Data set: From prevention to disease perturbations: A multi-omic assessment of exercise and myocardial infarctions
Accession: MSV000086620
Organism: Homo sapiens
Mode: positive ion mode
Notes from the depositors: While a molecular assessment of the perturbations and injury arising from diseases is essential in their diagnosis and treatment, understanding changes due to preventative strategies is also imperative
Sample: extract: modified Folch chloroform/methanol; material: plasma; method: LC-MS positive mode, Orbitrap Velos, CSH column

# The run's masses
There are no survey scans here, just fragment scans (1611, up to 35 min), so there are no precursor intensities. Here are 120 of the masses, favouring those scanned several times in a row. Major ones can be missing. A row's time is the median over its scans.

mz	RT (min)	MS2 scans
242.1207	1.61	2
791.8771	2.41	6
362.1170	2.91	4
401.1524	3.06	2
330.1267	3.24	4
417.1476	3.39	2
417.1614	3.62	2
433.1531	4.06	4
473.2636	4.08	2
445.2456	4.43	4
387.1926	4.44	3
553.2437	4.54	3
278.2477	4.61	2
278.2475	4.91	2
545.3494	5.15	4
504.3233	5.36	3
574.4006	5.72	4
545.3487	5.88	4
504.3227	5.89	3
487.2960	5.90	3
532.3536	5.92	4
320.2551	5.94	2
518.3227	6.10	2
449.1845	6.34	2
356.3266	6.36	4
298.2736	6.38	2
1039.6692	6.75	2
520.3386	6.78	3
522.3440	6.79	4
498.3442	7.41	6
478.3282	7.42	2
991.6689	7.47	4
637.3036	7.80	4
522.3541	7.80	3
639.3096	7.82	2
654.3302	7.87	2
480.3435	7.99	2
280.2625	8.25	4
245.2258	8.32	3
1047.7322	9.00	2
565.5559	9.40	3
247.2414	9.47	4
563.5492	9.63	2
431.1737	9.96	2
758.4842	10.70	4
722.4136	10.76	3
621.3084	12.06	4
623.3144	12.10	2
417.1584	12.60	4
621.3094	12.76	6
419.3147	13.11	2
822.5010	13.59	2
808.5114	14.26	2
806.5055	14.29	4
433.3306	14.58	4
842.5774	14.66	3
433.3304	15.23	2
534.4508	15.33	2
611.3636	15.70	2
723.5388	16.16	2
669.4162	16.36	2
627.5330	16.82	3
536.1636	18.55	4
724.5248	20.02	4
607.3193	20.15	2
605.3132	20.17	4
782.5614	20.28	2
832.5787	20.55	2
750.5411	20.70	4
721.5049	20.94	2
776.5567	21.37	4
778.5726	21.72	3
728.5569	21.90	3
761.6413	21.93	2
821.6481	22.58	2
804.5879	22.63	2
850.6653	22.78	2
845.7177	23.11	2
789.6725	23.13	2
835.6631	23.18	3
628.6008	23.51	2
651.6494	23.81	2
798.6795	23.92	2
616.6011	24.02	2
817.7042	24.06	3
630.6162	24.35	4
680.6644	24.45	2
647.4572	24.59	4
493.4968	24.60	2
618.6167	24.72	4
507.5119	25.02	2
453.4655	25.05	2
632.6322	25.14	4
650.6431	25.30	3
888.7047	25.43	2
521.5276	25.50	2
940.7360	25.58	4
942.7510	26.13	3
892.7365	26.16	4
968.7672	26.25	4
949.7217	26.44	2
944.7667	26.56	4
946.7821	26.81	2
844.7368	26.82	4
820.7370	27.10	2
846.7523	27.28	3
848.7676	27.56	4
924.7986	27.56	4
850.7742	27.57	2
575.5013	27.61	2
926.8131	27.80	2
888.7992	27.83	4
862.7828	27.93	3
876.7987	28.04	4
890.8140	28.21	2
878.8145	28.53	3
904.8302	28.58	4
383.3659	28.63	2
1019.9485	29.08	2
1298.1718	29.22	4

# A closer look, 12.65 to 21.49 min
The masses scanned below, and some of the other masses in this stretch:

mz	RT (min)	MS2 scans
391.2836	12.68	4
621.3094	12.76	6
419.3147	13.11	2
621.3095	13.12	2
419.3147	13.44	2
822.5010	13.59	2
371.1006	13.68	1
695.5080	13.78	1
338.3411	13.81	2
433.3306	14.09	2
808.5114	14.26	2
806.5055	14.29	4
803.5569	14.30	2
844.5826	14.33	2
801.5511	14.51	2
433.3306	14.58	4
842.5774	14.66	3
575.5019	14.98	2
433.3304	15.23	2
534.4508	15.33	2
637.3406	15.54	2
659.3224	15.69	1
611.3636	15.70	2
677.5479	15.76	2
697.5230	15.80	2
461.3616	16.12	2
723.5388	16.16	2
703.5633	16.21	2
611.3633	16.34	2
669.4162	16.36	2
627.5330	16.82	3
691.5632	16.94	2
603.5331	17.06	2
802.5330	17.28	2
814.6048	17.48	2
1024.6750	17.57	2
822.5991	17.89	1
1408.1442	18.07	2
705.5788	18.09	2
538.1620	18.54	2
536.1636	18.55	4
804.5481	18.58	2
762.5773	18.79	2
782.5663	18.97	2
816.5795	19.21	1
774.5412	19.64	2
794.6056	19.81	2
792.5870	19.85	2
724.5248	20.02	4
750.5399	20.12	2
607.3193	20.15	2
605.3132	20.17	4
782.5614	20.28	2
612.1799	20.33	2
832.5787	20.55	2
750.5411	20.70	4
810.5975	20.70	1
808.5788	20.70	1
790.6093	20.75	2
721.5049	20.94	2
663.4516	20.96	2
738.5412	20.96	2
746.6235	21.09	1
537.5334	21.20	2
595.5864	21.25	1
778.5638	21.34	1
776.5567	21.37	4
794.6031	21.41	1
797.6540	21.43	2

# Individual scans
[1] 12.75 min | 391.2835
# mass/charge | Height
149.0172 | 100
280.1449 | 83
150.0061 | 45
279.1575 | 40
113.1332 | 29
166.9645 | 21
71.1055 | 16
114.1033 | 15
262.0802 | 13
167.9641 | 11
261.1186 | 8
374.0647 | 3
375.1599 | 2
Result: Ion formula probably C24H39O4+. Much of the strong signal is not assigned to this ion.

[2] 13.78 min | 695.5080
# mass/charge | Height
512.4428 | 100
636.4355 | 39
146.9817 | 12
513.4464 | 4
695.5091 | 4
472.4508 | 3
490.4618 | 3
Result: Fragments: 636.4355 C34H64NNaO6P+, 512.4428 C32H59NNaO2+. Lipid SM 32:2;O2 (C37H73N2O6P, [M+Na]+); chains and positions are not fixed. Estimated probability 0.92.

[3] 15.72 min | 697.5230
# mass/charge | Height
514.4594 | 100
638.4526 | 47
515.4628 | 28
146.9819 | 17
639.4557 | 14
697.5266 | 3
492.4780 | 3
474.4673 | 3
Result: Assigned product ions: 638.4526 C34H66NNaO6P+, 146.9819 C2H5NaO4P+. Lipid SM 32:1;O2 (C37H75N2O6P, [M+Na]+); chains and positions are not fixed. Estimated probability 0.96.

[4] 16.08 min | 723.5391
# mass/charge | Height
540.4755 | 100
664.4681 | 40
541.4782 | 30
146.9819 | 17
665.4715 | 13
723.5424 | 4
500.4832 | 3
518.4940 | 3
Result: Fragment formulas: 664.4681 C36H68NNaO6P+, 146.9819 C2H5NaO4P+. Likely formula C39H77N2O6P ([M+Na]+, ion C39H77N2NaO6P+). Estimated probability 0.99.

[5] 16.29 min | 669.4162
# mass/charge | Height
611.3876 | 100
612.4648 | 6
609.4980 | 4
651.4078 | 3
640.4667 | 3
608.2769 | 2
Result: Candidate ion formulas, none certain: C31H61N2O13+, score 0.31. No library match.

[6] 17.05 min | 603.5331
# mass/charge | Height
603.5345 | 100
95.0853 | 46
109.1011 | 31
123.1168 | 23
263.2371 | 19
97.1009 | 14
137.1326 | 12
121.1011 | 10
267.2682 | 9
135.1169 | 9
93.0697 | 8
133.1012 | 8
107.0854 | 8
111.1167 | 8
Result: Peaks explained: 263.2371 C18H31O+, 123.1168 C9H15+, 109.1011 C8H13+, 95.0853 C7H11+. Likely formula C39H72O5 ([M+H-H2O]+, ion C39H71O4+). Estimated probability 0.92. Likely class: Glycerolipids.

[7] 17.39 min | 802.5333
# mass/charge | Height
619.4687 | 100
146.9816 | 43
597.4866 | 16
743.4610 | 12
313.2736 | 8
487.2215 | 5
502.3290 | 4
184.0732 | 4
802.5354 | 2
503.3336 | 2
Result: Peaks explained: 743.4610 C41H69NaO8P+, 146.9816 C2H5NaO4P+. Likely formula C44H78NO8P ([M+Na]+, ion C44H78NNaO8P+). Estimated probability 0.99. Likely class: Glycerophospholipids.

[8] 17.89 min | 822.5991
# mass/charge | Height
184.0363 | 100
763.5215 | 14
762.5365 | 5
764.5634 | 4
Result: Ion formula probably C47H85NO8P+.

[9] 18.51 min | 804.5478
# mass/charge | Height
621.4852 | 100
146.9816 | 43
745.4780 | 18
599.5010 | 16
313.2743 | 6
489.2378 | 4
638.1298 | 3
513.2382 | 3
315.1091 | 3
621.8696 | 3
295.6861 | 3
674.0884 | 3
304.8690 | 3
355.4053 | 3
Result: Assigned ions: 745.4780 C41H71NaO8P+, 489.2378 C25H39NaO6P+, 313.2743 C19H37O3+, 146.9816 C2H5NaO4P+. Likely formula C44H80NO8P ([M+Na]+, ion C44H80NNaO8P+). Estimated probability 0.94. Likely class: Glycerophospholipids.

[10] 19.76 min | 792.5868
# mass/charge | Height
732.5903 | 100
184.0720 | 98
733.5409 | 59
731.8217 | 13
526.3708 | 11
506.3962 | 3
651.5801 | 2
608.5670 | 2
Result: ether phosphatidylcholine; PC O-38:6; C46H82NO7P; [M+H]+. Sum composition; the individual chains are not resolved.

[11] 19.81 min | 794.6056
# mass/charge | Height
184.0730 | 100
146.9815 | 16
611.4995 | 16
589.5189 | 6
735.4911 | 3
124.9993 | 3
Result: Fragment formulas: 611.4995 C33H72O7P+, 589.5189 C38H69O4+, 184.0730 C5H15NO4P+. Likely formula C46H84NO7P ([M+H]+, ion C46H85NO7P+). Estimated probability 0.91.

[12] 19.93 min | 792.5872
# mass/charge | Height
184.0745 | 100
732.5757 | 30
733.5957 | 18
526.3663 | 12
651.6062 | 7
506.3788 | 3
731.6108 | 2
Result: Assigned product ions: 651.6062 C45H79O2+, 526.3663 C29H53NO5P+. Level 3: PC O-38:6 | C46H82NO7P | [M+H]+.

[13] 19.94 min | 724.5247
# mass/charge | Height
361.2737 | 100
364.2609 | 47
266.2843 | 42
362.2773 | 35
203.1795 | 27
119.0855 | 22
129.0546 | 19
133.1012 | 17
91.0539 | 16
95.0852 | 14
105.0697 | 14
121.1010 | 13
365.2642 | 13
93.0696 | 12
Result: Peaks explained: 364.2609 C18H39NO4P+, 361.2737 C23H37O3+. Composition C41H75NO7P+; not identified further. Estimated probability 1.00. Likely class: Glycerophospholipids.

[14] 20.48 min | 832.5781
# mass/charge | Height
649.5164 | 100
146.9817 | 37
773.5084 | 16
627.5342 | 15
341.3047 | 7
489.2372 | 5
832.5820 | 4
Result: Precursor loses C3H9N to 773.5084. Fragments: 773.5084 C43H75NaO8P+, 489.2372 C25H39NaO6P+, 341.3047 C21H41O3+, 146.9817 C2H5NaO4P+. Tentatively the lipid PC 38:4 (C46H84NO8P, [M+Na]+). Estimated probability 0.50.

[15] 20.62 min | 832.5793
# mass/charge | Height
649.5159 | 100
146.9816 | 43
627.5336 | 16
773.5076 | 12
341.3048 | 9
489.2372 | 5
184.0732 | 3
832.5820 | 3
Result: Precursor loses C3H9N to 773.5076. Assigned product ions: 773.5076 C43H75NaO8P+, 146.9816 C2H5NaO4P+. Tentatively the lipid PC 38:4 (C46H84NO8P, [M+Na]+). Estimated probability 0.50.

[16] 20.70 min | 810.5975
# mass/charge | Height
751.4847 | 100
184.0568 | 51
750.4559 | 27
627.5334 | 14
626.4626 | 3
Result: Ion formula probably C46H85NO8P+. Much of the strong signal is not assigned to this ion.

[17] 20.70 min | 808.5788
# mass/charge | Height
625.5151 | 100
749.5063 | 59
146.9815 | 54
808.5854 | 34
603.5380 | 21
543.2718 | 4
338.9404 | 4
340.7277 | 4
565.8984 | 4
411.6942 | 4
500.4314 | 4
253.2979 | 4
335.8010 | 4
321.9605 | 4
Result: Precursor loses C3H9N to 749.5063. Fragments: 749.5063 C41H75NaO8P+, 146.9815 C2H5NaO4P+. Ion formula probably C44H84NNaO8P+. Estimated probability 0.64. Likely class: Glycerophospholipids.

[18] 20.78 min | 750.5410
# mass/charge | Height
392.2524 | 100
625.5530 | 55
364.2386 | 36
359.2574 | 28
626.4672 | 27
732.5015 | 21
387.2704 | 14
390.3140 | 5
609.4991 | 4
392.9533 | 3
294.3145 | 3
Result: Ion formula probably C43H77NO7P+. Estimated probability 0.77. Likely class: Glycerophospholipids. A better scan would help confirm this.

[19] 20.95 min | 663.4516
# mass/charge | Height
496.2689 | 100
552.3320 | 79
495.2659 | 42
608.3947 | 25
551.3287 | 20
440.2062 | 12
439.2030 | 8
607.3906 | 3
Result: Assigned ions: 551.3287 C34H48O4P+, 495.2659 C30H40O4P+, 439.2030 C26H32O4P+. Likely Tris(2,4-di-tert-butylphenyl)phosphate, CC(C)(C)c1ccc(OP(=O)(Oc2ccc(C(C)(C)C)cc2C(C)(C)C)Oc2ccc(C(C)(C)C)cc2C(C)(C)C)c(C(C)(C)C)c1 (C42H63O4P, [M+H]+).

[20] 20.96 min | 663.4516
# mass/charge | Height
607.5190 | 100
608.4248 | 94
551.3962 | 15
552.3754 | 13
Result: Composition C42H64O4P+; not identified further. A better scan would help confirm this.

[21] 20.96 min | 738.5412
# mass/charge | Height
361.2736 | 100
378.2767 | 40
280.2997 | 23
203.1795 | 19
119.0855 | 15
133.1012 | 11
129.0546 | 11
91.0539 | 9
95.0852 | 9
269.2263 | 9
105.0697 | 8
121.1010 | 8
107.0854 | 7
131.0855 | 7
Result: Composition C42H77NO7P+; not identified further. Estimated probability 1.00. Likely class: Glycerophospholipids.

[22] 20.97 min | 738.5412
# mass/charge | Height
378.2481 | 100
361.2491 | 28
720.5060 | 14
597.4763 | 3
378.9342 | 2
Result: Composition C42H77NO7P+; not identified further. A better scan would help confirm this.

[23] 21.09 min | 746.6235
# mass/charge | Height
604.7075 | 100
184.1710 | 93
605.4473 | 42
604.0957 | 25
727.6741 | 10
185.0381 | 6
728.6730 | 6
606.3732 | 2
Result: Ion formula probably C42H86N2O6P+. The selected precursor is its M+1 isotope peak.

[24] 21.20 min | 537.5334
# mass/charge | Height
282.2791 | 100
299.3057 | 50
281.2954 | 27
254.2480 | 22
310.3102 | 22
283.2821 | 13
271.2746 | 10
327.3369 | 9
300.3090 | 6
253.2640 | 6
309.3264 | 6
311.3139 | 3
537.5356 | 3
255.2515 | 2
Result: Assigned ions: 310.3102 C20H40NO+, 299.3057 C18H39N2O+, 282.2791 C18H36NO+, 281.2954 C18H37N2+, 271.2746 C16H35N2O+, 254.2480 C16H32NO+. Tentatively N-[2-(hexadecanoylamino)ethyl]hexadecanamide, CCCCCCCCCCCCCCCC(=O)NCCNC(=O)CCCCCCCCCCCCCCC or a related isomer (C34H68N2O2, [M+H]+). Estimated probability 0.57. Likely class: Fatty Acyls.

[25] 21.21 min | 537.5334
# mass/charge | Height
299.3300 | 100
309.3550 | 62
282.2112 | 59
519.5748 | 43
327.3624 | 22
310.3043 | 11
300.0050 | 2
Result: Composition C34H69N2O2+; not identified further. A better scan would help confirm this.

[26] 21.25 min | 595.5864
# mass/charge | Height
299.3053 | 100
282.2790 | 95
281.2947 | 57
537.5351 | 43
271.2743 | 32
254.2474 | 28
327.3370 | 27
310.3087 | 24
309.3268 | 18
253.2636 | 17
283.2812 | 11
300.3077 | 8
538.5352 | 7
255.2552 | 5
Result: Candidate ion formulas, none certain: C36H75N4O2+, score 0.15. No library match.

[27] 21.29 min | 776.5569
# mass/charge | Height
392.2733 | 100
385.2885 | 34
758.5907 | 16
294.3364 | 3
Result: Ion formula probably C45H79NO7P+. A better scan would help confirm this.

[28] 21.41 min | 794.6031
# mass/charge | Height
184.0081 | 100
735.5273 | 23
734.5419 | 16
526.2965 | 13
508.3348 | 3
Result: Ion formula probably C46H85NO7P+. A better scan would help confirm this. Estimated probability 0.79.

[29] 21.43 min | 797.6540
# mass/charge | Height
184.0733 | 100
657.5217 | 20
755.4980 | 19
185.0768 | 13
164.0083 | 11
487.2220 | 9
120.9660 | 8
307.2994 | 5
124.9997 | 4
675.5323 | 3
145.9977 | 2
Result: Ion formula probably C46H90N2O6P+. A better scan would help confirm this. Estimated probability 0.75.

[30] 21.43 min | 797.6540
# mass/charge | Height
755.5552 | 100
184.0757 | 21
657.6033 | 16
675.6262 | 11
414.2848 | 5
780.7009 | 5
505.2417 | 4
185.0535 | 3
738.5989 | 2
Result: Ion formula probably C46H90N2O6P+. A better scan would help confirm this. Much of the strong signal is not assigned to this ion.

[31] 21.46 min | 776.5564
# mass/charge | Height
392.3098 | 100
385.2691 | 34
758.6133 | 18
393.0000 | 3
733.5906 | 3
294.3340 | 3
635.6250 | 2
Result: Ion formula probably C45H79NO7P+. A better scan would help confirm this.

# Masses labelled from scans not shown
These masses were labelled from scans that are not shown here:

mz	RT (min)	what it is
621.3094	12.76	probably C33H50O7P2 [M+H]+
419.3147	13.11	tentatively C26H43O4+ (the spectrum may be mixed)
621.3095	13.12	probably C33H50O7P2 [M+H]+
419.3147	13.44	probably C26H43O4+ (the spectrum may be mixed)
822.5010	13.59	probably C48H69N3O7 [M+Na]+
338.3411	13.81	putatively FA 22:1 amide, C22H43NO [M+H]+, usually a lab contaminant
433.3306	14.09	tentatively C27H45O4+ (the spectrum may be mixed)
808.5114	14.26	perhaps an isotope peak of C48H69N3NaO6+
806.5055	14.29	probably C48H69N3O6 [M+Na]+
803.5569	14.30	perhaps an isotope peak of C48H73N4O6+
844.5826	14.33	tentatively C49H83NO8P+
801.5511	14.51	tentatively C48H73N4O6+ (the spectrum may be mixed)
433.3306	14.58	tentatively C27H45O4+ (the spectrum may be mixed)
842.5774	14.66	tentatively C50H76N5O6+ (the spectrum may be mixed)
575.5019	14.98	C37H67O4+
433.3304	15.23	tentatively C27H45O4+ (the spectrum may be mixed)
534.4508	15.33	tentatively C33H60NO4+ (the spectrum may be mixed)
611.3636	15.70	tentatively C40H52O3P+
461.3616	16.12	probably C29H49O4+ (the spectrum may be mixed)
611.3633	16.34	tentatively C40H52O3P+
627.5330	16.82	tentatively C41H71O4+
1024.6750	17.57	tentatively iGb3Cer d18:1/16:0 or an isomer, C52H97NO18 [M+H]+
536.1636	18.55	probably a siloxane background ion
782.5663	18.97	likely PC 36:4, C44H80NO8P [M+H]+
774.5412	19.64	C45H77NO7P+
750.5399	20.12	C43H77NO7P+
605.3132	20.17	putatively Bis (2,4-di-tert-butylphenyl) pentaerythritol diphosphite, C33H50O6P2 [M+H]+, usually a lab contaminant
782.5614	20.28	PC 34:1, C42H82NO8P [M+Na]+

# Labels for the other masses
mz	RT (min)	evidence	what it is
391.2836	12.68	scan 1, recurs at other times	tentatively C24H39O4+ (the spectrum may be mixed) (perhaps background, or a peak's tail)
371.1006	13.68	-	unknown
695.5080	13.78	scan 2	SM 32:2;O2, C37H73N2O6P [M+Na]+
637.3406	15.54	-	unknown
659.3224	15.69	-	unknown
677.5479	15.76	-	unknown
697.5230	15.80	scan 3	SM 32:1;O2, C37H75N2O6P [M+Na]+
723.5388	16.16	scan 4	probably C39H77N2O6P [M+Na]+
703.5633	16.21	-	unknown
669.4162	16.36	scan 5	unknown
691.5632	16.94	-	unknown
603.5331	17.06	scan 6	probably C39H72O5 [M+H-H2O]+
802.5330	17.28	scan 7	probably C44H78NO8P [M+Na]+
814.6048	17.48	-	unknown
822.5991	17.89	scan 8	tentatively C47H85NO8P+
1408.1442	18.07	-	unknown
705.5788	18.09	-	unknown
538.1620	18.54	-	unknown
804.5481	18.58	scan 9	probably C44H80NO8P [M+Na]+
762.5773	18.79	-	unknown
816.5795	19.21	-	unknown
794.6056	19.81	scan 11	probably C46H84NO7P [M+H]+
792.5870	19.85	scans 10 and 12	PC O-38:6, C46H82NO7P [M+H]+
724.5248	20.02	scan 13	C41H75NO7P+
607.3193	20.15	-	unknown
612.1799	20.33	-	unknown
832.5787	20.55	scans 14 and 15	tentatively PC 38:4, C46H84NO8P [M+Na]+
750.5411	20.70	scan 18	tentatively C43H77NO7P+
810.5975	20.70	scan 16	tentatively C46H85NO8P+ (the spectrum may be mixed)
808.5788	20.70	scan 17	tentatively C44H84NNaO8P+
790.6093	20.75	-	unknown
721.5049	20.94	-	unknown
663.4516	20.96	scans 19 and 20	likely Tris(2,4-di-tert-butylphenyl)phosphate, C42H63O4P [M+H]+, usually a lab contaminant
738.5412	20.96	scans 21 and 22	C42H77NO7P+
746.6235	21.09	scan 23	perhaps an isotope peak of C42H86N2O6P+
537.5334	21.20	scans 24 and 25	tentatively N-[2-(hexadecanoylamino)ethyl]hexadecanamide or an isomer, C34H68N2O2 [M+H]+, usually a lab contaminant
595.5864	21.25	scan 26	unknown
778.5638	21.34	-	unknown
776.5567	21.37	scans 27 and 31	tentatively C45H79NO7P+
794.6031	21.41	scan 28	tentatively C46H85NO7P+
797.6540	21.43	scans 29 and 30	tentatively C46H90N2O6P+